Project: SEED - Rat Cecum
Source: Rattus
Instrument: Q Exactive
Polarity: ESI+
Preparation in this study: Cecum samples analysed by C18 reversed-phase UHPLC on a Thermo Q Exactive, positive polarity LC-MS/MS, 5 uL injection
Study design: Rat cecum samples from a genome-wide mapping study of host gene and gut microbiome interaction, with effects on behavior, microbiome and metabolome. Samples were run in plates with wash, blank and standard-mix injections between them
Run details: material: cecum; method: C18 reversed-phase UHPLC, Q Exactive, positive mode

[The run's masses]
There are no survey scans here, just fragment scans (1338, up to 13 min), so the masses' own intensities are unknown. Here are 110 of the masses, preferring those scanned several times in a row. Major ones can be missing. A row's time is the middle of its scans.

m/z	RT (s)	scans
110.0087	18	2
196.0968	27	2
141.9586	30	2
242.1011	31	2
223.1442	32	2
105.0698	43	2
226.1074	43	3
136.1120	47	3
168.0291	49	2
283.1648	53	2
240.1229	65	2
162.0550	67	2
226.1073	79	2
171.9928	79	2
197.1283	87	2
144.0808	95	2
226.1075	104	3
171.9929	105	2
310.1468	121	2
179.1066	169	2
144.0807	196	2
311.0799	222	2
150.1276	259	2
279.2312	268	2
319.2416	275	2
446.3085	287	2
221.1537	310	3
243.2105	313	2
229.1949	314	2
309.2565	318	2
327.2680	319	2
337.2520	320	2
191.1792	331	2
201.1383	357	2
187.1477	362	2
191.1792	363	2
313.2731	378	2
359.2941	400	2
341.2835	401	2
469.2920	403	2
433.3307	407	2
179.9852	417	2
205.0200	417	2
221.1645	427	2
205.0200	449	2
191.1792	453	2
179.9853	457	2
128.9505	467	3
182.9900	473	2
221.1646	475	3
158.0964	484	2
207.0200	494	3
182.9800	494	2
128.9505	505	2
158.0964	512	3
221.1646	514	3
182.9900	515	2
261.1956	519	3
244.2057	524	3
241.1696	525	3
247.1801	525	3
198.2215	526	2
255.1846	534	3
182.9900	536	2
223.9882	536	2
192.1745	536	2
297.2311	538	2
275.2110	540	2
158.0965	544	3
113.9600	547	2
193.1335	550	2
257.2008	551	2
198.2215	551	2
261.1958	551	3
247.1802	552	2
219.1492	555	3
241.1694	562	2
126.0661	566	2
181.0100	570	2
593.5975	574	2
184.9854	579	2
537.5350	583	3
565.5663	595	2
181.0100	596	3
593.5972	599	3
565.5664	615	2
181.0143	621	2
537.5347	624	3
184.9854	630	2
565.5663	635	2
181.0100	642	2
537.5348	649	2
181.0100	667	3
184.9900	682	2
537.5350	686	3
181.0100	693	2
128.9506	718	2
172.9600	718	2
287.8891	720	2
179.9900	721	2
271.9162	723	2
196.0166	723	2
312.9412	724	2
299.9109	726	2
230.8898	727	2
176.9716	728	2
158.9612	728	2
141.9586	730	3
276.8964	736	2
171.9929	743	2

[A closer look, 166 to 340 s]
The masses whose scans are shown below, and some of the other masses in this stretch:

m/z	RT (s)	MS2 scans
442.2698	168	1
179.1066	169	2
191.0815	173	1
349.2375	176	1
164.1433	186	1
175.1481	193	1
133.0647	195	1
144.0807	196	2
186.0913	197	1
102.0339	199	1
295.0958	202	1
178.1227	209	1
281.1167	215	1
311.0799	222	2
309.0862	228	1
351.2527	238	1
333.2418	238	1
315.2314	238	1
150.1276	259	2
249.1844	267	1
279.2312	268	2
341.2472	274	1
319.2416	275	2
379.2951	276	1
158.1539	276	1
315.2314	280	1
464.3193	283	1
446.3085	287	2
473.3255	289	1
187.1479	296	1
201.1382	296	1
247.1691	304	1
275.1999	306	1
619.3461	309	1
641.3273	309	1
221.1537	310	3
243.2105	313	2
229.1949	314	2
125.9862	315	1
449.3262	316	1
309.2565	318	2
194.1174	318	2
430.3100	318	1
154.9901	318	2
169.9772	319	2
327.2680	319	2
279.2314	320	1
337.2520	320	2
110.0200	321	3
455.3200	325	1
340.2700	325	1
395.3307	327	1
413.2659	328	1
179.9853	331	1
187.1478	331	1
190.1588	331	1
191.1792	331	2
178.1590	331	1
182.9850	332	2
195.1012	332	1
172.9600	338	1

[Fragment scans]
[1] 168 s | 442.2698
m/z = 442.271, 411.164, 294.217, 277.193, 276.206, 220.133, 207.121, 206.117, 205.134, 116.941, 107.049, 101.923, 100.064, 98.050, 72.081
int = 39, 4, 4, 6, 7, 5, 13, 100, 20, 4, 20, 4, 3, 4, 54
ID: C25H36N3O4+; most likely C25H35N3O4 as [M+H]+. No structure assigned. (p = 0.95). Likely class: Phenols.
Chance of each structure for C25H35N3O4 [M+H]+: NCCCCN(CCCNC(=O)CCc1ccc(O)cc1)C(=O)CCc1ccc(O)cc1 (in silico) 0.17; O=C(CCc1ccc(O)cc1)NCCCCNCCCNC(=O)CCc1ccc(O)cc1 (in silico) 0.03; something else 0.80
Peak assignments: 72.081 = C4H10N+; 107.049 = C7H7O+; 205.134 = C12H17N2O+; 206.117 = C12H16NO2+; 220.133 = C13H18NO2+; 276.206 = C16H26N3O+ (loss of C9H10O3); 294.217 = C16H28N3O2+ (loss of C9H8O2); 442.271 = C25H36N3O4+ precursor

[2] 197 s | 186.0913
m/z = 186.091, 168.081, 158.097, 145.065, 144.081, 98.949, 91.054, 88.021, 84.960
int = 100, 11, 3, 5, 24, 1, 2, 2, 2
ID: C12H12NO+; most likely C12H11NO as [M+H]+. No structure assigned. (p = 0.87).
Chance of each structure for C12H11NO [M+H]+: N-acetyl-2-naphthylamine, CC(=O)Nc1ccc2ccccc2c1 0.06; N-naphthalen-1-ylacetamide, CC(=O)Nc1cccc2ccccc12 0.05; something else 0.89
Peak assignments: 91.054 = C7H7+ (loss of C5H5NO); 144.081 = C10H10N+ (loss of C2H2O); 145.065 = C10H9O+ (loss of C2H3N); 158.097 = C11H12N+ (loss of CO); 168.081 = C12H10N+ (loss of H2O); 186.091 = C12H12NO+ precursor

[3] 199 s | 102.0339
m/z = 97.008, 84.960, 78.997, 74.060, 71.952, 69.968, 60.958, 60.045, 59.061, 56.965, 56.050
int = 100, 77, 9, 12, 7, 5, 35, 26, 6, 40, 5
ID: No formula scored well. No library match.

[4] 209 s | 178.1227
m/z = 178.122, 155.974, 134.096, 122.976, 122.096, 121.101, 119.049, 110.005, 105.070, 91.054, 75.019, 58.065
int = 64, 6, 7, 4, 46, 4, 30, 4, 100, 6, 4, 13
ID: Likely N-Phenethylpropionamide, CCC(=O)NCCc1ccccc1 (C11H15NO, [M+H]+). (p = 0.75). Likely class: Benzene and substituted derivatives.
Chance of each structure for C11H15NO [M+H]+: N-Phenethylpropionamide, CCC(=O)NCCc1ccccc1 0.75; something else 0.25
Peak assignments: 58.065 = C3H8N+ (loss of C8H8O); 91.054 = C7H7+ benzyl/tropylium; 105.070 = C8H9+ (piece *CCc1ccccc1); 119.049 = C8H7O+ (loss of C3H9N); 121.101 = C9H13+ (loss of C2H3NO); 122.096 = C8H12N+ (piece *NCCc1ccccc1); 134.096 = C9H12N+ (loss of C2H4O); 178.122 = C11H16NO+ precursor

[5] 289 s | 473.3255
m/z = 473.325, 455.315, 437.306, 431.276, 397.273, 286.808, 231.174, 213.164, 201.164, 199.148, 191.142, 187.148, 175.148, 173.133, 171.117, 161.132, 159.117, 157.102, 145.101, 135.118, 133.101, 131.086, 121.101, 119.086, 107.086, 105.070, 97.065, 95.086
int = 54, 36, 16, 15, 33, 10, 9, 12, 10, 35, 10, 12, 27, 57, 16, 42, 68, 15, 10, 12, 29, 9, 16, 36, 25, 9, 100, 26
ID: Composition C29H45O5+; not identified further. (p = 1.00).
Peak assignments: 95.086 = C7H11+; 97.065 = C6H9O+; 105.070 = C8H9+; 107.086 = C8H11+; 119.086 = C9H11+; 121.101 = C9H13+; 131.086 = C10H11+; 133.101 = C10H13+; 135.118 = C10H15+; 145.101 = C11H13+; 157.102 = C12H13+; 159.117 = C12H15+; 161.132 = C12H17+; 171.117 = C13H15+; 173.133 = C13H17+; 175.148 = C13H19+; 187.148 = C14H19+; 191.142 = C13H19O+; 199.148 = C15H19+; 201.164 = C15H21+; 213.164 = C16H21+; 231.174 = C16H23O+; 397.273 = C26H37O3+ (loss of C3H8O2); 437.306 = C29H41O3+ (loss of 2 H2O); 455.315 = C29H43O4+ (loss of H2O); 473.325 = C29H45O5+ precursor

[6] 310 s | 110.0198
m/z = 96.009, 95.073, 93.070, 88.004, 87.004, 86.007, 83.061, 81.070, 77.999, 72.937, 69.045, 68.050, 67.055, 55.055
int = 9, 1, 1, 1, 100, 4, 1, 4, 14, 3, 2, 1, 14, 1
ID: Reads as inorganic or metal-containing ion. A better scan would help confirm this. (p = 0.90)

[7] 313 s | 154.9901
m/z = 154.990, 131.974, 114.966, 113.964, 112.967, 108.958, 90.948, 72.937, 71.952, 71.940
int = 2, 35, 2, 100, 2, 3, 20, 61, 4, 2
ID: Reads as inorganic or metal-containing ion. (p = 0.80)

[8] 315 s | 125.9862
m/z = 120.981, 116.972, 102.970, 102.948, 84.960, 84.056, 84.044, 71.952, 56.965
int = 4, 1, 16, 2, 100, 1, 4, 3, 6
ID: Reads as calcium adduct ion (CaC3H4NO2+). (p = 0.65)

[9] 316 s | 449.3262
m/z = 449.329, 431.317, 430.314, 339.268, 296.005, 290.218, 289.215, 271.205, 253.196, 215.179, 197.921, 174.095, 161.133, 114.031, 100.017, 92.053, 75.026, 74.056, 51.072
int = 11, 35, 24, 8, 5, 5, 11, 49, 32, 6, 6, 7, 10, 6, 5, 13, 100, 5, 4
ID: Composition C27H45O5+; not identified further. A better scan would help confirm this. Much of the strong signal is not assigned to this ion.

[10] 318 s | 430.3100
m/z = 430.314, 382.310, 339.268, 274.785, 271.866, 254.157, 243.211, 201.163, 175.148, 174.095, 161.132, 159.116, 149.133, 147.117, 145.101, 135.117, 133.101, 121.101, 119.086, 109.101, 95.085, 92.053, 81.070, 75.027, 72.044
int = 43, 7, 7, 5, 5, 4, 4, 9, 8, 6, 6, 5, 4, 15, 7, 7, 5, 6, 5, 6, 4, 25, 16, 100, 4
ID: By mass alone: 161.132 C12H17+, 159.116 C12H15+, 147.117 C11H15+, 145.101 C11H13+, 135.117 C10H15+, 121.101 C9H13+, 109.101 C8H13+, 81.070 C6H9+. No formula scored well. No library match.

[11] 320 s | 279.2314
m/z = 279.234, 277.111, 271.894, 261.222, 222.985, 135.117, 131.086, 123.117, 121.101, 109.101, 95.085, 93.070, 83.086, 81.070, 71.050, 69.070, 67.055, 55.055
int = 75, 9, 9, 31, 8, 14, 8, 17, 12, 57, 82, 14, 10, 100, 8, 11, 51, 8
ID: Level 3: C18H30O2 | [M+H]+ | FA 18:3 or isomer. The chain is known only by its carbons and double bonds. Compound class: fatty acid.
Peak assignments: 67.055 = C5H7+; 69.070 = C5H9+; 81.070 = C6H9+ (loss of C12H22O2); 93.070 = C7H9+ (loss of C11H22O2); 95.085 = C7H11+ (loss of C11H20O2); 109.101 = C8H13+ (loss of C10H18O2); 121.101 = C9H13+ (loss of C9H18O2); 123.117 = C9H15+ (loss of C9H16O2); 279.234 = C18H31O2+ precursor

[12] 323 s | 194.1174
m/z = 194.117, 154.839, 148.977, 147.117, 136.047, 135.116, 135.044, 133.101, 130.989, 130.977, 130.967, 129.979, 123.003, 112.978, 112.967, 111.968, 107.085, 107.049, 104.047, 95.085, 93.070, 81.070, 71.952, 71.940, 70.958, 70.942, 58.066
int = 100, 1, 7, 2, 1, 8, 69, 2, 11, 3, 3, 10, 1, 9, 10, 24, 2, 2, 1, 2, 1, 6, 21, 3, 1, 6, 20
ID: C11H16NO2+; most likely C11H16NO2 as [M]+. No structure assigned. (p = 0.73).
Chance of each structure for C11H16NO2 [M]+: (4-carboxyphenyl)methyl-trimethylazanium, C[N+](C)(C)Cc1ccc(C(=O)O)cc1 0.53; something else 0.47
Peak assignments: 58.066 = C3H8N+ (loss of C8H8O2); 81.070 = C6H9+ (loss of C5H7NO2); 135.044 = C8H7O2+ (loss of C3H9N); 135.116 = C10H15+ (loss of CHNO2); 194.117 = C11H16NO2+ precursor

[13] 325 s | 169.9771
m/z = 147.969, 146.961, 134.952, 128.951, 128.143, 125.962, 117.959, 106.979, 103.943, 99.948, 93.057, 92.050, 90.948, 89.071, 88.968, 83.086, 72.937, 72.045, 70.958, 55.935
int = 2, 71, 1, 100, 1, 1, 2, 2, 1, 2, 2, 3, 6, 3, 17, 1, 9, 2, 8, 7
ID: Reads as inorganic or metal-containing ion. (p = 0.80)

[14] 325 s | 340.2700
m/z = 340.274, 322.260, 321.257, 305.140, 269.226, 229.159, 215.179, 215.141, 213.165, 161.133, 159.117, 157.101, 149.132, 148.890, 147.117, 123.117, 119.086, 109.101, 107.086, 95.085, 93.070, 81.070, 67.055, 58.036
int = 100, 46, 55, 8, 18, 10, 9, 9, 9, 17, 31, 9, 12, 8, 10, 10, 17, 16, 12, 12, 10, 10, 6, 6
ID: Losses from the precursor: H2O to 322.260. By mass alone: 123.117 C9H15+, 119.086 C9H11+, 109.101 C8H13+, 107.086 C8H11+, 95.085 C7H11+, 93.070 C7H9+, 81.070 C6H9+, 67.055 C5H7+. No formula scored well. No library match.

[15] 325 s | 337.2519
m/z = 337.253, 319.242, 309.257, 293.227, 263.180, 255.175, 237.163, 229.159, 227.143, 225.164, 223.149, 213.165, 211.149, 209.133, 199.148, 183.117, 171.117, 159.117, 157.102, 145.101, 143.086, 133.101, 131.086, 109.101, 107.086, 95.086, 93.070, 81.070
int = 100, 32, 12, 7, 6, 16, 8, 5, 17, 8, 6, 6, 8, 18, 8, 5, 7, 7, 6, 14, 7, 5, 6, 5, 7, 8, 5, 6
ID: Tentative composition C24H33O+. A better scan would help confirm this. (p = 0.89).
Peak assignments: 81.070 = C6H9+; 93.070 = C7H9+; 95.086 = C7H11+; 107.086 = C8H11+; 109.101 = C8H13+; 131.086 = C10H11+; 133.101 = C10H13+; 143.086 = C11H11+ (loss of C13H22O); 145.101 = C11H13+ (loss of C13H20O); 157.102 = C12H13+ (loss of C12H20O); 159.117 = C12H15+ (loss of C12H18O); 171.117 = C13H15+ (loss of C11H18O); 183.117 = C14H15+ (loss of C10H18O); 199.148 = C15H19+ (loss of C9H14O); 209.133 = C16H17+ (loss of C8H16O); 211.149 = C16H19+ (loss of C8H14O); 213.165 = C16H21+ (loss of C8H12O); 223.149 = C17H19+ (loss of C7H14O); 225.164 = C17H21+ (loss of C7H12O); 227.143 = C16H19O+ (loss of C8H14); 229.159 = C16H21O+ (loss of C8H12); 237.163 = C18H21+ (loss of C6H12O); 255.175 = C18H23O+ (loss of C6H10); 263.180 = C20H23+ (loss of C4H10O); 293.227 = C22H29+ (loss of C2H4O); 309.257 = C23H33+ (loss of CO); 319.242 = C24H31+ (loss of H2O); 337.253 = C24H33O+ precursor

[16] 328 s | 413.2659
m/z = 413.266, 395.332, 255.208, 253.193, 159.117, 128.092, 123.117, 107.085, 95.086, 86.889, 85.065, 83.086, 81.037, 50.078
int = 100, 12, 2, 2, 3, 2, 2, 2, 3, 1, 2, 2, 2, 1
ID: Tentative composition C24H38NaO4+.

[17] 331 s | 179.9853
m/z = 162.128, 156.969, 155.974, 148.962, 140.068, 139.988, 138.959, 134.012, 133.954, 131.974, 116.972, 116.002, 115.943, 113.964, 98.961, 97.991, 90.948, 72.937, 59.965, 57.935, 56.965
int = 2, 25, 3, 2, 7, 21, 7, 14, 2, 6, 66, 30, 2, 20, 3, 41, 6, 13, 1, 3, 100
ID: Reads as inorganic or metal-containing ion. (p = 0.80)

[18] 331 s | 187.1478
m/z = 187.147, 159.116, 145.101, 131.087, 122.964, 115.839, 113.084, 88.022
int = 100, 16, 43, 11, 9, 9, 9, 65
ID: Composition C14H19+; not identified further. A better scan would help confirm this.

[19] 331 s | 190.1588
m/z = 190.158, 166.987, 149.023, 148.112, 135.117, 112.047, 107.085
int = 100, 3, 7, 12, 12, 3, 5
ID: Tentative composition C13H20N+. (p = 0.74).
Peak assignments: 107.085 = C8H11+ (loss of C5H9N); 135.117 = C10H15+ (loss of C3H5N); 148.112 = C10H14N+ (loss of C3H6); 190.158 = C13H20N+ precursor

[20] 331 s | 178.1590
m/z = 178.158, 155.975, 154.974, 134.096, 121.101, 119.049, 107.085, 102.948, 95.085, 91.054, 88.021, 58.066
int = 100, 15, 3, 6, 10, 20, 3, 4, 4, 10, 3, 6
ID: Composition C12H20N+; not identified further.

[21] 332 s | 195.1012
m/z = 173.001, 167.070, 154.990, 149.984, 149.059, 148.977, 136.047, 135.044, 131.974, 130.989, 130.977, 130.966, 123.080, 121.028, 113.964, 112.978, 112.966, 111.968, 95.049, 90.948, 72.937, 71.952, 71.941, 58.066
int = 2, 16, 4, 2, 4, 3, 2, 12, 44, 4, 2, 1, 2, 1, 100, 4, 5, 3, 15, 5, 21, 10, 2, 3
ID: C11H15O3+; most likely C11H14O3 as [M+H]+. No structure assigned. Much of the strong signal is not assigned to this ion.

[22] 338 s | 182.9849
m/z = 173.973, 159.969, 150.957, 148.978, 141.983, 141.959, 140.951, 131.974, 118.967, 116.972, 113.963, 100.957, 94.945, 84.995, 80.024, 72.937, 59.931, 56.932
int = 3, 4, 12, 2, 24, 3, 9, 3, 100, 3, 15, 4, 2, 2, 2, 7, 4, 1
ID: Reads as inorganic or metal-containing ion. (p = 0.80)

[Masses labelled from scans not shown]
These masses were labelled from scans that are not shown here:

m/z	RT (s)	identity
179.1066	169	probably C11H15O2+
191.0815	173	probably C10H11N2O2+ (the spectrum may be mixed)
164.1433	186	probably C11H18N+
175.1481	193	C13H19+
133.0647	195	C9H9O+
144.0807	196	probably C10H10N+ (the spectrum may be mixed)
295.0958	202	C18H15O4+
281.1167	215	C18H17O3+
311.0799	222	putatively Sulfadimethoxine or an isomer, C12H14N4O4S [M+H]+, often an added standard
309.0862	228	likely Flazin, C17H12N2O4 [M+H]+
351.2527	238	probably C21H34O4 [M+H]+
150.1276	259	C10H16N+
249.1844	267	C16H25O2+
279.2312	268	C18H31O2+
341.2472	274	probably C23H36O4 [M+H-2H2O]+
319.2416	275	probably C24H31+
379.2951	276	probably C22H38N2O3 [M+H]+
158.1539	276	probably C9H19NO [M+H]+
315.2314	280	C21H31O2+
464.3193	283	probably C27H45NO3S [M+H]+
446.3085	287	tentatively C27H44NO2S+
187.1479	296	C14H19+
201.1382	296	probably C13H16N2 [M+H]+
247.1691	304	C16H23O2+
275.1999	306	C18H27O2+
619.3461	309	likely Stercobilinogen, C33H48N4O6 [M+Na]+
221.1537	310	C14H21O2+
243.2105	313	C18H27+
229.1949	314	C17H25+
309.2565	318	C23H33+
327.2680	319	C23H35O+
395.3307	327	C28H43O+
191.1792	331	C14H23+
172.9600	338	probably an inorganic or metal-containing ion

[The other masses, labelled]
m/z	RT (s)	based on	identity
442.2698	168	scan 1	probably C25H35N3O4 [M+H]+
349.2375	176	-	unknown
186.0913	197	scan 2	probably C12H11NO [M+H]+
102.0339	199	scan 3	unknown
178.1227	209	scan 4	likely N-Phenethylpropionamide, C11H15NO [M+H]+
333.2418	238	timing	probably [M+H-H2O]+ of the molecule that gives 351.2527 (C21H34O4)
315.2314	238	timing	probably [M+H-2H2O]+ of the molecule that gives 351.2527 (C21H34O4)
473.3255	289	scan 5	C29H45O5+
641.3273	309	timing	probably [M+2Na-H]+ of the molecule that gives 619.3461 (likely Stercobilinogen)
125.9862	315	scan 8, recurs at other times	probably a calcium adduct ion (perhaps background, or a peak's tail)
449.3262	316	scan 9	probably C27H45O5+ (the spectrum may be mixed)
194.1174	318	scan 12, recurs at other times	probably C11H16NO2 [M]+ (perhaps background, or a peak's tail)
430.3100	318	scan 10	unknown
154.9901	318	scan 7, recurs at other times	probably an inorganic or metal-containing ion (perhaps background, or a peak's tail)
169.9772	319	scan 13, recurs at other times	probably an inorganic or metal-containing ion (perhaps background, or a peak's tail)
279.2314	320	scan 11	tentatively FA 18:3 or an isomer, C18H30O2 [M+H]+
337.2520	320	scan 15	tentatively C24H33O+
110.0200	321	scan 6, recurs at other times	probably an inorganic or metal-containing ion (perhaps background, or a peak's tail)
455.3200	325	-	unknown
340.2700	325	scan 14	unknown
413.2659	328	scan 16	tentatively C24H38NaO4+
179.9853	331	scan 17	probably an inorganic or metal-containing ion
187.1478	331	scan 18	probably C14H19+
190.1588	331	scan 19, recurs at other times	tentatively C13H20N+ (perhaps background, or a peak's tail)
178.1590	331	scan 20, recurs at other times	probably C12H20N+ (perhaps background, or a peak's tail)
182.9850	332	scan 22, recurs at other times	probably an inorganic or metal-containing ion (perhaps background, or a peak's tail)
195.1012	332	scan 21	probably C11H14O3 [M+H]+ (the spectrum may be mixed)

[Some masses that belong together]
- At 238 s, 3 masses probably come from one molecule, C21H34O4: 351.2527 [M+H]+, 333.2418 [M+H-H2O]+ and 315.2314 [M+H-2H2O]+.
- At 309 s, 2 masses probably come from one molecule, likely Stercobilinogen (C33H48N4O6): 619.3461 [M+Na]+ and 641.3273 [M+2Na-H]+.